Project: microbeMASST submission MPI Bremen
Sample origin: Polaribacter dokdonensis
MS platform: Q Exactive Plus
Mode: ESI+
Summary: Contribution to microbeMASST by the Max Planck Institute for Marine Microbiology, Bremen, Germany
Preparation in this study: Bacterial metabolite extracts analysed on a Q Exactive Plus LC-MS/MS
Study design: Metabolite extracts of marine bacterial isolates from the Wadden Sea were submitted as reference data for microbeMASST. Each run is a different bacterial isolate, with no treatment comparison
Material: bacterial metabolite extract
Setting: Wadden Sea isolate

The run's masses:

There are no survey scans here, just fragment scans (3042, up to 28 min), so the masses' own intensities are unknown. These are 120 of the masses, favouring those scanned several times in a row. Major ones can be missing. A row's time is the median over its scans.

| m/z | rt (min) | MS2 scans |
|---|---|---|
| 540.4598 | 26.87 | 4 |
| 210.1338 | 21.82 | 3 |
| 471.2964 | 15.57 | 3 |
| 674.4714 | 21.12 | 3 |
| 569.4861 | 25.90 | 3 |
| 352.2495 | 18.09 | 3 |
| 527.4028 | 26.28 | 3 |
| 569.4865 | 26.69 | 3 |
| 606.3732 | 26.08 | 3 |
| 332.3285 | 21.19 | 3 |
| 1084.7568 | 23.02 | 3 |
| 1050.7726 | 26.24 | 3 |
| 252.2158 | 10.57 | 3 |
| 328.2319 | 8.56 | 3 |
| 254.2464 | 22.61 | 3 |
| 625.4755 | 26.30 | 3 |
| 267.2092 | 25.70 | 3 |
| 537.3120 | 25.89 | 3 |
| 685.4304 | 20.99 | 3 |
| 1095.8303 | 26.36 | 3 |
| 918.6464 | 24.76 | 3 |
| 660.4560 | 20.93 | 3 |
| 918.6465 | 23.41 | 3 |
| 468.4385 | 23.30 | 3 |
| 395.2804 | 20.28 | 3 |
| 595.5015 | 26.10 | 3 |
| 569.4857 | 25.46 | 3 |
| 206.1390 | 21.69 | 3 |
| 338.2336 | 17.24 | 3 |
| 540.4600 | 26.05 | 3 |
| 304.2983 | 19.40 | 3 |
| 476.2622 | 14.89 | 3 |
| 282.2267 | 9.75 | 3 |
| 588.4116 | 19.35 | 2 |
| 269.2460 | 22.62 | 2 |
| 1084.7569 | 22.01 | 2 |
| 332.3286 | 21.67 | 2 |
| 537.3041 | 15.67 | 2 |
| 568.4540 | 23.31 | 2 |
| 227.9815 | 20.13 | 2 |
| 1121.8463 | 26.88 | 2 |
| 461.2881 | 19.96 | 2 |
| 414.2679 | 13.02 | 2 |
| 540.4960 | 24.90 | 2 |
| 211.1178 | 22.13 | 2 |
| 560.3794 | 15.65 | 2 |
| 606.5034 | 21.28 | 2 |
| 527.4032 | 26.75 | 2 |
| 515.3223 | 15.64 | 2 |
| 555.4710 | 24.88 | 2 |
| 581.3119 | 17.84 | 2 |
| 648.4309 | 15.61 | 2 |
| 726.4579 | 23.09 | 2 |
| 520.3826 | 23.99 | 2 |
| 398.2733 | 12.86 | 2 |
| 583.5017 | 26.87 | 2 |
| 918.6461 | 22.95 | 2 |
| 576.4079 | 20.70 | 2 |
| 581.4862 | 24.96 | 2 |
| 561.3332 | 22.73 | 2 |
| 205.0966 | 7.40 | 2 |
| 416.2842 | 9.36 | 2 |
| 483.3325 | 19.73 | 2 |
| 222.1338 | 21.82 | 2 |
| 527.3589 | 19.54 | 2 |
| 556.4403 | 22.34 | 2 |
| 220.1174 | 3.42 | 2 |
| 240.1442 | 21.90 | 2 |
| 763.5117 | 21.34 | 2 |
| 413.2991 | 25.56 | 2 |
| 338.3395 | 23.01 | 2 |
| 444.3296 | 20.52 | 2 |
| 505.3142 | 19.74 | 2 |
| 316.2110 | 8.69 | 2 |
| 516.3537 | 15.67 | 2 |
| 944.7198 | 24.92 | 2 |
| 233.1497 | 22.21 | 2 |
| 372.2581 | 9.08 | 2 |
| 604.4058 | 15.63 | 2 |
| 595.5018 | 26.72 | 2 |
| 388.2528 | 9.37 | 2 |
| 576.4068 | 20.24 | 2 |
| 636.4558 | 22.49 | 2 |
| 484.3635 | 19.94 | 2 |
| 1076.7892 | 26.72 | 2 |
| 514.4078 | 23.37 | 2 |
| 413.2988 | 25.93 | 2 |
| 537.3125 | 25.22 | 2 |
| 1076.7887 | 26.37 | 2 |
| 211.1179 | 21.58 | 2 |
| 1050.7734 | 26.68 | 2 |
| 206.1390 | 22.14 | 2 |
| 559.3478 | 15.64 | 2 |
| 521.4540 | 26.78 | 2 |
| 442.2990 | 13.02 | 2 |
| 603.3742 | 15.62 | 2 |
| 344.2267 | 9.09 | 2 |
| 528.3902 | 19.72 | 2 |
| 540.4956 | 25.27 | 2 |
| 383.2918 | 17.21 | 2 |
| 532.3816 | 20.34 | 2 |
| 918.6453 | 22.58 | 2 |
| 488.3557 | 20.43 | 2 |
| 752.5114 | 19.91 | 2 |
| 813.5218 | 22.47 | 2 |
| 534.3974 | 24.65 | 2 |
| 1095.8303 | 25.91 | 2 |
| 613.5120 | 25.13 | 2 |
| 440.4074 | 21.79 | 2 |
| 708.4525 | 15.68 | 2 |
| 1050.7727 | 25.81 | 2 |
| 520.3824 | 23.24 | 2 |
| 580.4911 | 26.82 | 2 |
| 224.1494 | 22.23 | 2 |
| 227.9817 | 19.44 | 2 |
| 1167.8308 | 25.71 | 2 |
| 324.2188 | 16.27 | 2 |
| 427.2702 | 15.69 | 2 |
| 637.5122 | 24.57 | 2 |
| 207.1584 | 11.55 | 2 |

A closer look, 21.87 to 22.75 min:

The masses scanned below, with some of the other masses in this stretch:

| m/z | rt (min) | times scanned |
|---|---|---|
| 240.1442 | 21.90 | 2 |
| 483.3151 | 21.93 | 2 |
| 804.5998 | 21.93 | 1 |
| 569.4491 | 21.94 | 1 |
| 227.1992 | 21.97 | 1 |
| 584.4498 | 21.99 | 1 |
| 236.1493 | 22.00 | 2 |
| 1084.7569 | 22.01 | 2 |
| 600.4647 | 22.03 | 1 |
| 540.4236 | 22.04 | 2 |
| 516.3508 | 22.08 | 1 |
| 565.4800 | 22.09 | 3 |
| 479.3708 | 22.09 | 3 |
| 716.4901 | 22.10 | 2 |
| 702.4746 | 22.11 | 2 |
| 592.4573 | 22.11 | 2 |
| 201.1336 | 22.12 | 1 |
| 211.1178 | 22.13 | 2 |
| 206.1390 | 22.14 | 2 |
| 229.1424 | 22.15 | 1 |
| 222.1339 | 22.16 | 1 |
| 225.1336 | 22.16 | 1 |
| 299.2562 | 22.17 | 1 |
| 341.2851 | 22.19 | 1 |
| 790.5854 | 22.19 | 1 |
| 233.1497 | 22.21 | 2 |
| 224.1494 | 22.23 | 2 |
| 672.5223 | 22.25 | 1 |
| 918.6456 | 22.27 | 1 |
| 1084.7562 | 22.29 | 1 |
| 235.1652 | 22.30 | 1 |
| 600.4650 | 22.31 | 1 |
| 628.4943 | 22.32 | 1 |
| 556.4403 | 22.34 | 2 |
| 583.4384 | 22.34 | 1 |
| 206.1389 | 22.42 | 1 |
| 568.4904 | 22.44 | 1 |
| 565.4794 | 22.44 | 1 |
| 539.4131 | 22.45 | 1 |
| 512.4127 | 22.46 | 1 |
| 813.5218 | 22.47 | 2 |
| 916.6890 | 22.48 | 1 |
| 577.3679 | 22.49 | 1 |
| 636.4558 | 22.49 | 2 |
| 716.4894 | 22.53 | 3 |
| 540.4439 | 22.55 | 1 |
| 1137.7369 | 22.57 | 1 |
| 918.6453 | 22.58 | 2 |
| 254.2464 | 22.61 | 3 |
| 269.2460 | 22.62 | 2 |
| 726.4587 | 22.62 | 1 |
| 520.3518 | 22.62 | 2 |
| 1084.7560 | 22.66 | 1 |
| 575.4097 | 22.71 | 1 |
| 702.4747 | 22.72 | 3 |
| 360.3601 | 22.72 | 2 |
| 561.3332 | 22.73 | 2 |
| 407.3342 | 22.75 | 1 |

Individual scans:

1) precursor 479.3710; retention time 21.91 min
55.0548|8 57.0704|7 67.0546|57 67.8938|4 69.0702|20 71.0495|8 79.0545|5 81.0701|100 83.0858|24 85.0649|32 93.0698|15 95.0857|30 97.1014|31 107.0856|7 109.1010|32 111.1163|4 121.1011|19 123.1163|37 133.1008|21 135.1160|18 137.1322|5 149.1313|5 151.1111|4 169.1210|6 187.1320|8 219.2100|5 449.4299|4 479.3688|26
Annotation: Composition C29H51O5+; not identified further. (p = 0.97).
Peaks:
  55.0548 = C4H7+
  57.0704 = C4H9+
  67.0546 = C5H7+
  69.0702 = C5H9+
  71.0495 = C4H7O+
  79.0545 = C6H7+
  81.0701 = C6H9+
  83.0858 = C6H11+
  85.0649 = C5H9O+
  93.0698 = C7H9+
  95.0857 = C7H11+
  97.1014 = C7H13+
  107.0856 = C8H11+
  109.1010 = C8H13+
  111.1163 = C8H15+
  121.1011 = C9H13+
  123.1163 = C9H15+
  133.1008 = C10H13+
  135.1160 = C10H15+
  137.1322 = C10H17+
  151.1111 = C10H15O+
  187.1320 = C10H19O3+
  219.2100 = C16H27+
  479.3688 = C29H51O5+ precursor

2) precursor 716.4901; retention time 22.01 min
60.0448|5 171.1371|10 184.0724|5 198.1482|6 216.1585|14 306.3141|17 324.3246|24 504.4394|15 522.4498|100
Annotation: Candidate ion formulas, none certain: C38H70NO11+ 0.67. If C38H70NO11+: fragments: 522.4498 C32H60NO4+, 504.4394 C32H58NO3+, 324.3246 C21H42NO+, 306.3141 C21H40N+, 216.1585 C11H22NO3+, 198.1482 C11H20NO2+, 171.1371 C10H19O2+, 60.0448 C2H6NO+.

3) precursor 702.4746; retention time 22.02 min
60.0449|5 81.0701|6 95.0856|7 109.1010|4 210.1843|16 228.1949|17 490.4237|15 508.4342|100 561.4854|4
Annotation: Tentative composition C37H68NO11+. (p = 0.61).
Peaks:
  60.0449 = C2H6NO+
  81.0701 = C6H9+
  95.0856 = C7H11+
  109.1010 = C8H13+
  210.1843 = C13H24NO+
  228.1949 = C13H26NO2+
  490.4237 = C31H56NO3+
  508.4342 = C31H58NO4+
  561.4854 = C36H65O4+

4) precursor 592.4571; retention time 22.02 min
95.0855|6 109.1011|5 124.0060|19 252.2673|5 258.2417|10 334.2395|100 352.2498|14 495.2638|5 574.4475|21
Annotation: Tentatively CC(C)CCCCCCCCCCCC(O)C(CS(=O)(=O)O)NC(=O)C(O)CCCCCCCCCCC(C)C or a related isomer (C32H65NO6S, [M+H]+). (p = 0.51). Likely class: Fatty Acyls.
Peaks:
  95.0855 = C7H11+
  109.1011 = C8H13+
  124.0060 = C2H6NO3S+
  252.2673 = C17H34N+
  258.2417 = C15H32NO2+
  334.2395 = C17H36NO3S+
  352.2498 = C17H38NO4S+
  574.4475 = C32H64NO5S+ loss of H2O
Candidates for C32H65NO6S [M+H]+, with the chance of each:
  CC(C)CCCCCCCCCCCC(O)C(CS(=O)(=O)O)NC(=O)C(O)CCCCCCCCCCC(C)C 35%
  CCCCCCCCCCCCCCC(O)C(CS(=O)(=O)O)NC(=O)C(O)CCCCCCCCCCCCC 12%
  none of these 53%

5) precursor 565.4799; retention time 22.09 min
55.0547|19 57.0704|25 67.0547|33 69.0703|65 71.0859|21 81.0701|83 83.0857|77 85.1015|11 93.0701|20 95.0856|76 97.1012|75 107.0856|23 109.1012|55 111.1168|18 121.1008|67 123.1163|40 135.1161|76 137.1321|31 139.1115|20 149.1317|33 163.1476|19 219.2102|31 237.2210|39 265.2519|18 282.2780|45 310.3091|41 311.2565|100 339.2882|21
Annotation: C35H65O5+; most likely C35H64O5 as [M+H]+. No structure assigned. (p = 0.91). Likely class: Glycerolipids.
Peaks:
  55.0547 = C4H7+
  57.0704 = C4H9+
  67.0547 = C5H7+
  69.0703 = C5H9+
  71.0859 = C5H11+
  81.0701 = C6H9+
  83.0857 = C6H11+
  85.1015 = C6H13+
  93.0701 = C7H9+
  95.0856 = C7H11+
  97.1012 = C7H13+
  107.0856 = C8H11+
  109.1012 = C8H13+
  111.1168 = C8H15+
  121.1008 = C9H13+
  123.1163 = C9H15+
  135.1161 = C10H15+
  137.1321 = C10H17+
  139.1115 = C9H15O+
  149.1317 = C11H17+
  163.1476 = C12H19+
  219.2102 = C16H27+
  237.2210 = C16H29O+
  265.2519 = C18H33O+
  311.2565 = C19H35O3+
  339.2882 = C21H39O3+

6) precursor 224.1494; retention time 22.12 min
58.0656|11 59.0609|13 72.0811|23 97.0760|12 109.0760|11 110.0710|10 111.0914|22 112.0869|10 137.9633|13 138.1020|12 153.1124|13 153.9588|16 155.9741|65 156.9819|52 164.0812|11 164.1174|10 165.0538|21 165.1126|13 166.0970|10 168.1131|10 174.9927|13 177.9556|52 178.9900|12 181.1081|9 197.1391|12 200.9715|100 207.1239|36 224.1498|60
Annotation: Composition C10H18N5O+; not identified further. Another ion of the same compound would help confirm this. Much of the strong signal is not assigned to this ion.

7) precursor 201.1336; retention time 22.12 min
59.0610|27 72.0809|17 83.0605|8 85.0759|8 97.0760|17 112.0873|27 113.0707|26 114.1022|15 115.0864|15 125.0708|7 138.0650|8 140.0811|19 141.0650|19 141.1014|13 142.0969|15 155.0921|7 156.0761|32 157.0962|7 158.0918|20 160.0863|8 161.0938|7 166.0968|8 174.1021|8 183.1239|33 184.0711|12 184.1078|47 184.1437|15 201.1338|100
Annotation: Tentative composition C8H17N4O2+. (p = 0.73).
Peaks:
  59.0610 = C2H7N2+
  72.0809 = C4H10N+
  83.0605 = C4H7N2+
  85.0759 = C4H9N2+
  97.0760 = C5H9N2+
  112.0873 = C5H10N3+ loss of C3H7NO2
  113.0707 = C5H9N2O+ loss of C3H8N2O
  114.1022 = C5H12N3+ loss of C3H5NO2
  115.0864 = C5H11N2O+ loss of C3H6N2O
  125.0708 = C6H9N2O+ loss of C2H8N2O
  138.0650 = C6H8N3O+
  140.0811 = C6H10N3O+ loss of C2H7NO
  141.0650 = C6H9N2O2+ loss of C2H8N2
  141.1014 = C7H13N2O+ loss of CH4N2O
  142.0969 = C6H12N3O+ loss of C2H5NO
  155.0921 = C6H11N4O+ loss of C2H6O
  156.0761 = C6H10N3O2+ loss of C2H7N
  157.0962 = C7H13N2O2+ loss of CH4N2
  158.0918 = C6H12N3O2+ loss of C2H5N
  166.0968 = C8H12N3O+ loss of H2O + NH3
  183.1239 = C8H15N4O+ loss of H2O
  184.1078 = C8H14N3O2+ loss of NH3
  201.1338 = C8H17N4O2+ precursor
Candidates, with the chance of each:
  2-[2-(1H-imidazol-5-yl)ethylamino]propanoic acid, CC(NCCc1cnc[nH]1)C(=O)O as [M+NH4]+ 6%
  CC(=O)C(=O)NCCCCNC(=N)N as [M+H]+ (in silico) 5%
  none of these 89%

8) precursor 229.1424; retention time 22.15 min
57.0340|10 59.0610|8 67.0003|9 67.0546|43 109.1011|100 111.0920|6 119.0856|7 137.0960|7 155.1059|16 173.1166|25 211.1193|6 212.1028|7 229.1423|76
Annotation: C12H21O4+; most likely C12H20O4 as [M+H]+. No structure assigned. (p = 0.95).
Peaks:
  57.0340 = C3H5O+
  67.0546 = C5H7+
  109.1011 = C8H13+
  119.0856 = C9H11+
  137.0960 = C9H13O+ loss of C3H8O3
  155.1059 = C9H15O2+ loss of C3H6O2
  173.1166 = C9H17O3+ loss of C3H4O
  229.1423 = C12H21O4+ precursor

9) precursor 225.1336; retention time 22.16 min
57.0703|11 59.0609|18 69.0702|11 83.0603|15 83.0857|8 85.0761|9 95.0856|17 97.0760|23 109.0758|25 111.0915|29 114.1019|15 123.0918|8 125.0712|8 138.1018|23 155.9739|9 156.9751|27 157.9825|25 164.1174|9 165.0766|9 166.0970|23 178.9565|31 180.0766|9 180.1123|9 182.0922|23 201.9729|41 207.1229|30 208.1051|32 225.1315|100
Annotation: Mass differences fit H2O to 207.1229, CH3NO to 180.1123, C2H7N to 180.0766. Fragments with one fitting formula: 166.0970 C8H12N3O+, 164.1174 C9H14N3+, 138.1018 C7H12N3+, 125.0712 C6H9N2O+, 123.0918 C7H11N2+, 114.1019 C5H12N3+, 111.0915 C6H11N2+, 109.0758 C6H9N2+, 97.0760 C5H9N2+, 85.0761 C4H9N2+, 83.0603 C4H7N2+, 59.0609 C2H7N2+, 57.0703 C4H9+.

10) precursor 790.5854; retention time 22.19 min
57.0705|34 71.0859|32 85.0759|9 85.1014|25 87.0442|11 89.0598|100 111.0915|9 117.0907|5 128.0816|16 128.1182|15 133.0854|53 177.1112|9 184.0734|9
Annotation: C39H84NO14+; most likely C39H80O14 as [M+NH4]+. No structure assigned. (p = 0.87). Likely class: Organooxygen compounds.
Peaks:
  57.0705 = C4H9+
  71.0859 = C5H11+
  85.1014 = C6H13+
  87.0442 = C4H7O2+
  89.0598 = C4H9O2+
  117.0907 = C6H13O2+
  133.0854 = C6H13O3+
  177.1112 = C8H17O4+
Candidates for C39H80O14 [M+NH4]+, with the chance of each:
  CCCCCCCCCCCCCOCCOCCOCCOCCOCCOCCOCCOCCOCCOCCOCCOCCOCCO 26%
  CC(C)CCCCCCCCCCOCCOCCOCCOCCOCCOCCOCCOCCOCCOCCOCCOCCOCCO 5%
  none of these 69%

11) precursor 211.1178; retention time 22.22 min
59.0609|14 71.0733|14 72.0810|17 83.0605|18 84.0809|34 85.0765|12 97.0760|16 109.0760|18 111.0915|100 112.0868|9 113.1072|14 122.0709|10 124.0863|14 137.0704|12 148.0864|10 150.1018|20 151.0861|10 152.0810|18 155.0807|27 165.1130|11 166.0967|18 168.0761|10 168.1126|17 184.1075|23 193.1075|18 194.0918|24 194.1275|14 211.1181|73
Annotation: Composition C9H15N4O2+; not identified further. (p = 0.97).
Peaks:
  59.0609 = C2H7N2+
  72.0810 = C4H10N+
  83.0605 = C4H7N2+
  84.0809 = C5H10N+
  85.0765 = C4H9N2+
  97.0760 = C5H9N2+
  109.0760 = C6H9N2+
  111.0915 = C6H11N2+
  112.0868 = C5H10N3+ loss of C4H5NO2
  113.1072 = C6H13N2+ loss of C3H2N2O2
  122.0709 = C6H8N3+ loss of C3H7NO2
  124.0863 = C6H10N3+ loss of C3H5NO2
  137.0704 = C7H9N2O+ loss of C2H6N2O
  148.0864 = C8H10N3+ loss of CH5NO2
  150.1018 = C8H12N3+ loss of CH3NO2
  151.0861 = C8H11N2O+ loss of CH4N2O
  152.0810 = C7H10N3O+ loss of C2H5NO
  155.0807 = C7H11N2O2+ loss of C2H4N2
  165.1130 = C8H13N4+ loss of CH2O2
  166.0967 = C8H12N3O+ loss of CH3NO
  168.0761 = C7H10N3O2+ loss of C2H5N
  168.1126 = C8H14N3O+ loss of HNCO
  184.1075 = C8H14N3O2+ loss of HCN
  193.1075 = C9H13N4O+ loss of H2O
  194.0918 = C9H12N3O2+ loss of NH3
  211.1181 = C9H15N4O2+ precursor

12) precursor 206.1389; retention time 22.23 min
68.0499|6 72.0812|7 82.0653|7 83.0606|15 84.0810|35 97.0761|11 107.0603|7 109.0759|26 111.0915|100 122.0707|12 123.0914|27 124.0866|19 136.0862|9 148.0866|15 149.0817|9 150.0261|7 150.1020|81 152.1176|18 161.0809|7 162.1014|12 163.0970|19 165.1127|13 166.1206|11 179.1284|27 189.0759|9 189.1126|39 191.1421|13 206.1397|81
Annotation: Composition C10H16N5+; not identified further. (p = 0.93).
Peaks:
  68.0499 = C4H6N+
  72.0812 = C4H10N+
  82.0653 = C5H8N+
  83.0606 = C4H7N2+
  84.0810 = C5H10N+
  97.0761 = C5H9N2+
  107.0603 = C6H7N2+ loss of C4H9N3
  109.0759 = C6H9N2+ loss of C4H7N3
  111.0915 = C6H11N2+ loss of C4H5N3
  122.0707 = C6H8N3+ loss of C4H8N2
  123.0914 = C7H11N2+ loss of C3H5N3
  124.0866 = C6H10N3+ loss of C4H6N2
  136.0862 = C7H10N3+ loss of C3H6N2
  148.0866 = C8H10N3+ loss of C2H6N2
  149.0817 = C7H9N4+ loss of C3H7N
  150.1020 = C8H12N3+ loss of C2H4N2
  152.1176 = C8H14N3+ loss of C2H2N2
  162.1014 = C9H12N3+ loss of CH4N2
  163.0970 = C8H11N4+ loss of C2H5N
  165.1127 = C8H13N4+ loss of C2H3N
  166.1206 = C8H14N4+•
  179.1284 = C9H15N4+ loss of HCN
  189.1126 = C10H13N4+ loss of NH3
  206.1397 = C10H16N5+ precursor

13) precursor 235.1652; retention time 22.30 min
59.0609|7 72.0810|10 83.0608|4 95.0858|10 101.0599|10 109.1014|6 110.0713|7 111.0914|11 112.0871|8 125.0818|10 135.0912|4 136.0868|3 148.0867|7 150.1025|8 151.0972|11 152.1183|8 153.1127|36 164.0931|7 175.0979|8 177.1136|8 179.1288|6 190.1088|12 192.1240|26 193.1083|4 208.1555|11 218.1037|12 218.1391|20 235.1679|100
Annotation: Mass differences fit NH3 to 218.1391, HCN to 208.1555, C2H7N to 190.1088. Candidate ion formulas, none certain: C11H19N6+ 0.71. If C11H19N6+: assigned product ions: 218.1391 C11H16N5+, 208.1555 C10H18N5+, 192.1240 C9H14N5+, 190.1088 C9H12N5+, 179.1288 C9H15N4+, 175.0979 C9H11N4+, 164.0931 C7H10N5+, 153.1127 C7H13N4+, 152.1183 C8H14N3+, 151.0972 C7H11N4+, 150.1025 C8H12N3+, 148.0867 C8H10N3+, 136.0868 C7H10N3+, 135.0912 C8H11N2+, 125.0818 C5H9N4+, 112.0871 C5H10N3+, 111.0914 C6H11N2+, 110.0713 C5H8N3+, 95.0858 C7H11+, 83.0608 C4H7N2+, 72.0810 C4H10N+, 59.0609 C2H7N2+.

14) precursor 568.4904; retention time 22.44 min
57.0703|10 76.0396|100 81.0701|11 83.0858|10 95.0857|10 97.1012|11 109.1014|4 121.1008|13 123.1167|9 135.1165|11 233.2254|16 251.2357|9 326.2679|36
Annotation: Composition C34H66NO5+; not identified further. (p = 1.00). Likely class: Carboxylic acids and derivatives.
Peaks:
  57.0703 = C4H9+
  76.0396 = C2H6NO2+
  81.0701 = C6H9+
  83.0858 = C6H11+
  95.0857 = C7H11+
  97.1012 = C7H13+
  109.1014 = C8H13+
  121.1008 = C9H13+
  123.1167 = C9H15+
  135.1165 = C10H15+
  233.2254 = C17H29+
  251.2357 = C17H31O+
  326.2679 = C19H36NO3+

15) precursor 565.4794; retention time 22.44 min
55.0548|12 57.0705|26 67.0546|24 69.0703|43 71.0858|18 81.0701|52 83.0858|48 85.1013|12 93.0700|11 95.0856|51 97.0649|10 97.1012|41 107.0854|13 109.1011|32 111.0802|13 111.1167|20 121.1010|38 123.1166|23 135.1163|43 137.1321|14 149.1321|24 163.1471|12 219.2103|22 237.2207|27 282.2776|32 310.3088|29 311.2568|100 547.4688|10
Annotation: C35H65O5+; most likely C35H64O5 as [M+H]+. No structure assigned. (p = 0.92). Likely class: Glycerolipids.
Peaks:
  55.0548 = C4H7+
  57.0705 = C4H9+
  67.0546 = C5H7+
  69.0703 = C5H9+
  71.0858 = C5H11+
  81.0701 = C6H9+
  83.0858 = C6H11+
  85.1013 = C6H13+
  93.0700 = C7H9+
  95.0856 = C7H11+
  97.0649 = C6H9O+
  97.1012 = C7H13+
  107.0854 = C8H11+
  109.1011 = C8H13+
  111.0802 = C7H11O+
  111.1167 = C8H15+
  121.1010 = C9H13+
  123.1166 = C9H15+
  135.1163 = C10H15+
  137.1321 = C10H17+
  149.1321 = C11H17+
  163.1471 = C12H19+
  219.2103 = C16H27+
  237.2207 = C16H29O+
  311.2568 = C19H35O3+

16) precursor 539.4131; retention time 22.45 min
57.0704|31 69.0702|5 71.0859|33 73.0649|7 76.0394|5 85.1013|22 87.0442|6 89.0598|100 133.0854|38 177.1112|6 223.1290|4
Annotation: Likely Octaethylene glycol monododecyl ether, CCCCCCCCCCCCOCCOCCOCCOCCOCCOCCOCCOCCO or a close isomer (C28H58O9, [M+H]+). (p = 0.72). Likely class: Organooxygen compounds.
Peaks:
  57.0704 = C4H9+
  69.0702 = C5H9+
  71.0859 = C5H11+
  73.0649 = C4H9O+
  85.1013 = C6H13+
  87.0442 = C4H7O2+
  89.0598 = C4H9O2+
  133.0854 = C6H13O3+
  177.1112 = C8H17O4+

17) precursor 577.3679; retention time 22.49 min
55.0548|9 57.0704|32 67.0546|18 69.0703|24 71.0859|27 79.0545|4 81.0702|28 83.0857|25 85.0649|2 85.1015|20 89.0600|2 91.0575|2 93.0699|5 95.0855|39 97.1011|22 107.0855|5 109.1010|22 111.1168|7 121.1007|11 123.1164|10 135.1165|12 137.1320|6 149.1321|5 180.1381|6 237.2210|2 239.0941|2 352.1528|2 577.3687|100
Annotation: Comes out with scan 16, and together they fit one molecule, C28H58O9, as [M+H]+ there and [M+K]+ here. Tentatively Octaethylene glycol monododecyl ether, CCCCCCCCCCCCOCCOCCOCCOCCOCCOCCOCCOCCO or a related isomer (C28H58O9, [M+K]+). (p = 0.65). Likely class: Organooxygen compounds. Another ion of the same compound would help confirm this.
Peaks:
  55.0548 = C4H7+
  57.0704 = C4H9+
  67.0546 = C5H7+
  69.0703 = C5H9+
  71.0859 = C5H11+
  79.0545 = C6H7+
  81.0702 = C6H9+
  83.0857 = C6H11+
  85.0649 = C5H9O+
  85.1015 = C6H13+
  89.0600 = C4H9O2+
  93.0699 = C7H9+
  95.0855 = C7H11+
  97.1011 = C7H13+
  107.0855 = C8H11+
  109.1010 = C8H13+
  111.1168 = C8H15+
  121.1007 = C9H13+
  123.1164 = C9H15+
  135.1165 = C10H15+
  137.1320 = C10H17+
  149.1321 = C11H17+
  237.2210 = C16H29O+
  577.3687 = C28H58KO9+ precursor

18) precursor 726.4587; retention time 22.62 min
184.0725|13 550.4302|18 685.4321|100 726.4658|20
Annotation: Mass differences fit C6H8O6 to 550.4302. Candidate ion formulas, none certain: C39H70NO7P2+ 0.45.

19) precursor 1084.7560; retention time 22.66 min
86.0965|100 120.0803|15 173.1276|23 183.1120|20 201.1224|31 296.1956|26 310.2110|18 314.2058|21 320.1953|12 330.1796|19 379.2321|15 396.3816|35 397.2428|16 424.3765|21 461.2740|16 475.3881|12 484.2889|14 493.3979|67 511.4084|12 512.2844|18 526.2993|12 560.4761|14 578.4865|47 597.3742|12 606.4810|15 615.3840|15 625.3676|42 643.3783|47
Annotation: Fragments with one fitting formula: 120.0803 C8H10N+, 86.0965 C5H12N+. Commonly read as 120.0803 (phenylalanine immonium), 86.0965 (leucine or isoleucine immonium), though other structures fit.

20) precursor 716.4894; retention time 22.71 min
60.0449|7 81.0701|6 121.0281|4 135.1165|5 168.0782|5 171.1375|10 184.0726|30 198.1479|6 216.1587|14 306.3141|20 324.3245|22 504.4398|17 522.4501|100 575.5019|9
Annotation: Fragments with one fitting formula: 171.1375 C10H19O2+, 81.0701 C6H9+, 60.0449 C2H6NO+.

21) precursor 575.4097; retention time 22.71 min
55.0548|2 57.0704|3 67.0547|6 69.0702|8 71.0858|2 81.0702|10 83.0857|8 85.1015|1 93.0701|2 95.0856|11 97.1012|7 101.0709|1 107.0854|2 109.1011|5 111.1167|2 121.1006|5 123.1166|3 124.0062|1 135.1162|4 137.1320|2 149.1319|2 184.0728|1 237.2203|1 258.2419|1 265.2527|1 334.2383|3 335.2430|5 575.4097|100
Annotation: Fragments with one fitting formula: 149.1319 C11H17+, 137.1320 C10H17+, 135.1162 C10H15+, 123.1166 C9H15+, 121.1006 C9H13+, 111.1167 C8H15+, 109.1011 C8H13+, 107.0854 C8H11+, 101.0709 C4H9N2O+, 97.1012 C7H13+, 95.0856 C7H11+, 93.0701 C7H9+, 85.1015 C6H13+, 83.0857 C6H11+, 81.0702 C6H9+, 71.0858 C5H11+, 69.0702 C5H9+, 67.0547 C5H7+, 57.0704 C4H9+, 55.0548 C4H7+. Candidate ion formulas, none certain: C27H55N6O7+ 0.20.

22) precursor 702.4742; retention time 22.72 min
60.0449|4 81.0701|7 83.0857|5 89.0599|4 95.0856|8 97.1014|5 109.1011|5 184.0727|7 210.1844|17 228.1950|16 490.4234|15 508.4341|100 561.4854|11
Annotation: Tentative composition C37H68NO11+. (p = 0.61).
Peaks:
  60.0449 = C2H6NO+
  81.0701 = C6H9+
  83.0857 = C6H11+
  95.0856 = C7H11+
  97.1014 = C7H13+
  109.1011 = C8H13+
  210.1844 = C13H24NO+
  228.1950 = C13H26NO2+
  490.4234 = C31H56NO3+
  508.4341 = C31H58NO4+
  561.4854 = C36H65O4+

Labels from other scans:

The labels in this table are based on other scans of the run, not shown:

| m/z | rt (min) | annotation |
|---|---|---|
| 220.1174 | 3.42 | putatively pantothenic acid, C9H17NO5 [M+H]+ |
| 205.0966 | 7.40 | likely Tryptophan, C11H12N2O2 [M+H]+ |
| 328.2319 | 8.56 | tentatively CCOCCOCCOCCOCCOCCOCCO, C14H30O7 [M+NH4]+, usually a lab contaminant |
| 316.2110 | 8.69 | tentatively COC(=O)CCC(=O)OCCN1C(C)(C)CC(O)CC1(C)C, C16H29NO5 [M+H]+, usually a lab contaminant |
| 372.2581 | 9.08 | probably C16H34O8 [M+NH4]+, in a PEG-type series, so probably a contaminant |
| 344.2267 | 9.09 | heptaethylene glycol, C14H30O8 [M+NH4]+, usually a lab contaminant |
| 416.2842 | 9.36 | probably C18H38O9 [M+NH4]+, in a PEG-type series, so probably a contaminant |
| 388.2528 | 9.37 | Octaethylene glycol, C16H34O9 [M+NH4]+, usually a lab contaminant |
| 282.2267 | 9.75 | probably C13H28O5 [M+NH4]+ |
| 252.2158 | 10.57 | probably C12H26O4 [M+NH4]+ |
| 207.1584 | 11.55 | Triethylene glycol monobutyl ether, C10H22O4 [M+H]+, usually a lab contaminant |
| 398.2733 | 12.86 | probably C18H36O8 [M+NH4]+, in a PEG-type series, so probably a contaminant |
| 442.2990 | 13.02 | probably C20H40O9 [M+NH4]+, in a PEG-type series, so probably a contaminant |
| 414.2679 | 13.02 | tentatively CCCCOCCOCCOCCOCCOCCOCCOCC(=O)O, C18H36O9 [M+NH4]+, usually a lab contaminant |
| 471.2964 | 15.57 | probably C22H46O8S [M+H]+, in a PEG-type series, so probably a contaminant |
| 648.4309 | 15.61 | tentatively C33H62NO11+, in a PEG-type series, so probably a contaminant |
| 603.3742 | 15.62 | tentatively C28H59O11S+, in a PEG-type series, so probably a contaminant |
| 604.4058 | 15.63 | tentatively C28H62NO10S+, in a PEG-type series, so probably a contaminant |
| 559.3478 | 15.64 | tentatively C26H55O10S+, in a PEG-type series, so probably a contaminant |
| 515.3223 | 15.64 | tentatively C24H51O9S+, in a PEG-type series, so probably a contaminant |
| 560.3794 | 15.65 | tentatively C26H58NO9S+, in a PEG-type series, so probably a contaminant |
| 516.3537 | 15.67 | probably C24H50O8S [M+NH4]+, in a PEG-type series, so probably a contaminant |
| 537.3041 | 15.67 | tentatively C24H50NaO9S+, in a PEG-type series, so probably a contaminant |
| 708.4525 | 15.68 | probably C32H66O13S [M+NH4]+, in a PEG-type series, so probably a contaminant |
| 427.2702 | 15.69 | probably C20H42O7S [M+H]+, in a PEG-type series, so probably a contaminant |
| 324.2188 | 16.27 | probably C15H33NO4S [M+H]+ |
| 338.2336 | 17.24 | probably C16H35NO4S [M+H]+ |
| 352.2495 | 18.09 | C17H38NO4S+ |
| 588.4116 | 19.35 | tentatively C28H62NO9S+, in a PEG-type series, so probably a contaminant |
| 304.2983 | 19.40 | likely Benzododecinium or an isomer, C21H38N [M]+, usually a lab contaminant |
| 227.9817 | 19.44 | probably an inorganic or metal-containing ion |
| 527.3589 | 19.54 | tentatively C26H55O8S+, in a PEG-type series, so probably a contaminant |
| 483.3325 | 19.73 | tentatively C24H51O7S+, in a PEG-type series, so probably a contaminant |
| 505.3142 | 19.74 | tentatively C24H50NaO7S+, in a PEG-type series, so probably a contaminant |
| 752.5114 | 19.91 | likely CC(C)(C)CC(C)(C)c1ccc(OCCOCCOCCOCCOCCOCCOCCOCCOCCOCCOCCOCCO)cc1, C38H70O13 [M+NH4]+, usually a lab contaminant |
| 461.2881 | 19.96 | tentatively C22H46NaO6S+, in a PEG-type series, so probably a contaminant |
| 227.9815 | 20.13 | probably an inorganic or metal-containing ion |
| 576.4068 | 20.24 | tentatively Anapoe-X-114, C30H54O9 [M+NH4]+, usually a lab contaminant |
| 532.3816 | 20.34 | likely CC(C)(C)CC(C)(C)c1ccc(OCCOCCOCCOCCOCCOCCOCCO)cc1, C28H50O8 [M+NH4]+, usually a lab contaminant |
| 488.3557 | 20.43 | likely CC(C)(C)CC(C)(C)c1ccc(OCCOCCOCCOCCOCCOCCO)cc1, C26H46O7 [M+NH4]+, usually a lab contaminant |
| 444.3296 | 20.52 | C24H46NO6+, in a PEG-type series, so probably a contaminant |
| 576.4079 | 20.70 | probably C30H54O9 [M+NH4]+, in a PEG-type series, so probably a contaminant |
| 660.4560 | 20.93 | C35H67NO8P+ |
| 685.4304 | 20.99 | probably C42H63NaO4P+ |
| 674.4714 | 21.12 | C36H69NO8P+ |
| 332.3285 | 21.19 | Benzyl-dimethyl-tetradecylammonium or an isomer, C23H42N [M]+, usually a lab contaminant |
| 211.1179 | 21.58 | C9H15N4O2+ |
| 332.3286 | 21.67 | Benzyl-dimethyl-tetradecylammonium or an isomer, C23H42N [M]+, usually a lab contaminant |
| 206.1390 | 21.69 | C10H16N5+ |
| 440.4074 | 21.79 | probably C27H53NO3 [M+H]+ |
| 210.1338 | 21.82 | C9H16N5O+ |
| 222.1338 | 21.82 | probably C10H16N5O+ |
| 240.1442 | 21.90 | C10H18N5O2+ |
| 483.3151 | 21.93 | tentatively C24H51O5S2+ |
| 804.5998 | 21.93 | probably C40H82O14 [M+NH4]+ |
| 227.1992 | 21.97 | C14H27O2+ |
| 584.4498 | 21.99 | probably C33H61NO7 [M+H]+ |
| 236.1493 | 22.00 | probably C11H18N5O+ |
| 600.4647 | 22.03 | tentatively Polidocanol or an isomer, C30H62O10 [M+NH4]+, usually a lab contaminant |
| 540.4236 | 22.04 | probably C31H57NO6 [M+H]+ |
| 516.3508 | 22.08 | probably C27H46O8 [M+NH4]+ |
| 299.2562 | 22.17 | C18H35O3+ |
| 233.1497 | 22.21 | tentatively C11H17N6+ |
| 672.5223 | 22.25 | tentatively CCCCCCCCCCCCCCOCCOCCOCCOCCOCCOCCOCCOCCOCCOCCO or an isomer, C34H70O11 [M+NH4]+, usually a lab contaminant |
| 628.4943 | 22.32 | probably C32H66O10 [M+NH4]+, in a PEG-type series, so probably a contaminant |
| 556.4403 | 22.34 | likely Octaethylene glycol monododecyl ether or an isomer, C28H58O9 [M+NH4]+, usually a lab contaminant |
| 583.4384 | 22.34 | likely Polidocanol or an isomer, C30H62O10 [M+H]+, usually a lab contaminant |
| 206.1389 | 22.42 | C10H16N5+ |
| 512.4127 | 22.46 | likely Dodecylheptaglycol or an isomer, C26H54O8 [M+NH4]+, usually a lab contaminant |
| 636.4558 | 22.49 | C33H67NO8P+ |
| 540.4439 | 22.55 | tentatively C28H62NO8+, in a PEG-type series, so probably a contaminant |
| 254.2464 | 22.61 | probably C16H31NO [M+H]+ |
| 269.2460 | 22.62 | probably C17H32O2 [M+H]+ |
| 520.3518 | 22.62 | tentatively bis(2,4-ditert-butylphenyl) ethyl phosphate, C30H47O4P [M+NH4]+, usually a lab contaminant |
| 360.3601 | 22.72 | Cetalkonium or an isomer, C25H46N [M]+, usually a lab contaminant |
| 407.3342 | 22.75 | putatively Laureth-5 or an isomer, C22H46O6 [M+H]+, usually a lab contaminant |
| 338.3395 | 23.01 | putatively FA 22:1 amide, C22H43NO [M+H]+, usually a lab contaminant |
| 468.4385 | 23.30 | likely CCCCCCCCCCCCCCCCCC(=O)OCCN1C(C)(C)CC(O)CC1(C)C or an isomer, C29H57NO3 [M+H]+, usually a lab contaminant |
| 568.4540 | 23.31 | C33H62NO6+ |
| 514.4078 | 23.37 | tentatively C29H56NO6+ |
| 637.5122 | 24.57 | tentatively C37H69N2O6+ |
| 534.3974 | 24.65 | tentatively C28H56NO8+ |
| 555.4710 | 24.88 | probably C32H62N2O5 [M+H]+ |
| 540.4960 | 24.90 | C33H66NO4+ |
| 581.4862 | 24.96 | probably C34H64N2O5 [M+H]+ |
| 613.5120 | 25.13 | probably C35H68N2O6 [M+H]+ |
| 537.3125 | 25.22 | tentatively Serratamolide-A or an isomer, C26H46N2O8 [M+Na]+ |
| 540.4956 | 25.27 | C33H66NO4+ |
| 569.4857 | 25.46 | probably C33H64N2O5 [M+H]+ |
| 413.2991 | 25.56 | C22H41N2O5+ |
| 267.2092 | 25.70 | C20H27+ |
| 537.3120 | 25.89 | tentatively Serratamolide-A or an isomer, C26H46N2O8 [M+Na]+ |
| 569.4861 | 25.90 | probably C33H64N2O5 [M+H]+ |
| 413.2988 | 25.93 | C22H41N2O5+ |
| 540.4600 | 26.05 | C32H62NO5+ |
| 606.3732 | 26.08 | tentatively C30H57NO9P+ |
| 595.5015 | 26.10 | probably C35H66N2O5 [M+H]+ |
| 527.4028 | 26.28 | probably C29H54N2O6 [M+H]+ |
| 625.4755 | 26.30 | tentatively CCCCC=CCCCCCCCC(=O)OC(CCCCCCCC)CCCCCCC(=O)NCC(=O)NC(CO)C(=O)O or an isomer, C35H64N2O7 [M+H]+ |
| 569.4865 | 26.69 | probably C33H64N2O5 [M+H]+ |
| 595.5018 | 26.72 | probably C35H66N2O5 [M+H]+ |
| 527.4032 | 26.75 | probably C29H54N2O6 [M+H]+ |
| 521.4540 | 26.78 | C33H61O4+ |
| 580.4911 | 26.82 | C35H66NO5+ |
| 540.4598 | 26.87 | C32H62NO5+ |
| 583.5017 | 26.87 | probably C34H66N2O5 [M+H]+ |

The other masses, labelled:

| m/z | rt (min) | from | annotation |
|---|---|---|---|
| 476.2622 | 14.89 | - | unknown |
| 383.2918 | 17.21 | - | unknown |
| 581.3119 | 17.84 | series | probably a PEG-type polymer or detergent, in a series 44.026 Da apart in neutral mass |
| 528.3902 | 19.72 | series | probably a PEG-type polymer or detergent, in a series 44.026 Da apart in neutral mass |
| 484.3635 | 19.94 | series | probably a PEG-type polymer or detergent, in a series 44.026 Da apart in neutral mass |
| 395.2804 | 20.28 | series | probably a PEG-type polymer or detergent, in a series 44.026 Da apart in neutral mass |
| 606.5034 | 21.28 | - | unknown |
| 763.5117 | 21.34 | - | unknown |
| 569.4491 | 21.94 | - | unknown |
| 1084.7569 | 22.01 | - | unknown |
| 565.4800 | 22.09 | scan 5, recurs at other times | probably C35H64O5 [M+H]+ (perhaps background, or a peak's tail) |
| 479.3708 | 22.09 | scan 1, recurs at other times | C29H51O5+ (perhaps background, or a peak's tail) |
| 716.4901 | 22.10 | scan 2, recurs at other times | unknown (perhaps background, or a peak's tail) |
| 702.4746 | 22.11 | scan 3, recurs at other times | tentatively C37H68NO11+ (perhaps background, or a peak's tail) |
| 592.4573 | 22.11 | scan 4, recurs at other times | tentatively CC(C)CCCCCCCCCCCC(O)C(CS(=O)(=O)O)NC(=O)C(O)CCCCCCCCCCC(C)C or an isomer, C32H65NO6S [M+H]+ (perhaps background, or a peak's tail) |
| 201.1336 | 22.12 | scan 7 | tentatively C8H17N4O2+ |
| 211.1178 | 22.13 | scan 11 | C9H15N4O2+ |
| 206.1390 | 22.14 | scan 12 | C10H16N5+ |
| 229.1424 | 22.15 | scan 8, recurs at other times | probably C12H20O4 [M+H]+ (perhaps background, or a peak's tail) |
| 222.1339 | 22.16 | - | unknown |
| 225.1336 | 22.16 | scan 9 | unknown |
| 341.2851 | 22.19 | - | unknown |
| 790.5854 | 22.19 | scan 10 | probably C39H80O14 [M+NH4]+ |
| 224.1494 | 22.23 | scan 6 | probably C10H18N5O+ (the spectrum may be mixed) |
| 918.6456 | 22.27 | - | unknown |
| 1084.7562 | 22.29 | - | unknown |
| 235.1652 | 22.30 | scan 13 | unknown |
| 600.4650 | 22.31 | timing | probably [M+NH4]+ of the molecule that gives 583.4384 (likely Polidocanol or an isomer), usually a lab contaminant |
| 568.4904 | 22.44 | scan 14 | C34H66NO5+ |
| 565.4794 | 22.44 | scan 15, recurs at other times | probably C35H64O5 [M+H]+ (perhaps background, or a peak's tail) |
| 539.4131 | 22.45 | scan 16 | likely Octaethylene glycol monododecyl ether or an isomer, C28H58O9 [M+H]+, usually a lab contaminant |
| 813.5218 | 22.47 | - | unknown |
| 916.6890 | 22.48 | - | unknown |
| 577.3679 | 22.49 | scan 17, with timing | probably [M+K]+ of the molecule that gives 539.4131 (likely Octaethylene glycol monododecyl ether or an isomer), usually a lab contaminant |
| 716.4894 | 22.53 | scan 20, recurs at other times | unknown (perhaps background, or a peak's tail) |
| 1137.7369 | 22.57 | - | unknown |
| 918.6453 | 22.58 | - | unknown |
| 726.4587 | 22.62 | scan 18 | unknown |
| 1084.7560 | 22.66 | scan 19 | unknown |
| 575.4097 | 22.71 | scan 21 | unknown |
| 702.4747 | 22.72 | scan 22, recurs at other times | tentatively C37H68NO11+ (perhaps background, or a peak's tail) |
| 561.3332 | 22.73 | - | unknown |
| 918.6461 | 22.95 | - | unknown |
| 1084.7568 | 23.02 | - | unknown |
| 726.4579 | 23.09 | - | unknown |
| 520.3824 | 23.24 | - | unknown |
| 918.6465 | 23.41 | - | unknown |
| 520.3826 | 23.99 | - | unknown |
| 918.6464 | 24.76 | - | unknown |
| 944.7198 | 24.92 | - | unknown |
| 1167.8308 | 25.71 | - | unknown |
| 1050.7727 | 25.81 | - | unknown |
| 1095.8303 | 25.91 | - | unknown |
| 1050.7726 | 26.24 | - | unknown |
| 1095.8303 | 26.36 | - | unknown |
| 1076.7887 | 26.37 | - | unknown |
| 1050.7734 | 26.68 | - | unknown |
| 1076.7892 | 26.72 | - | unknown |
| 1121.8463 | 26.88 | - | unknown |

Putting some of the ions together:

- At 22.34 min, 2 masses probably come from one molecule, likely Polidocanol or an isomer (C30H62O10), usually a lab contaminant: 583.4384 [M+H]+ and 600.4650 [M+NH4]+.
- At 22.45 min, 2 masses probably come from one molecule, likely Octaethylene glycol monododecyl ether or an isomer (C28H58O9), usually a lab contaminant: 539.4131 [M+H]+ and 577.3679 [M+K]+.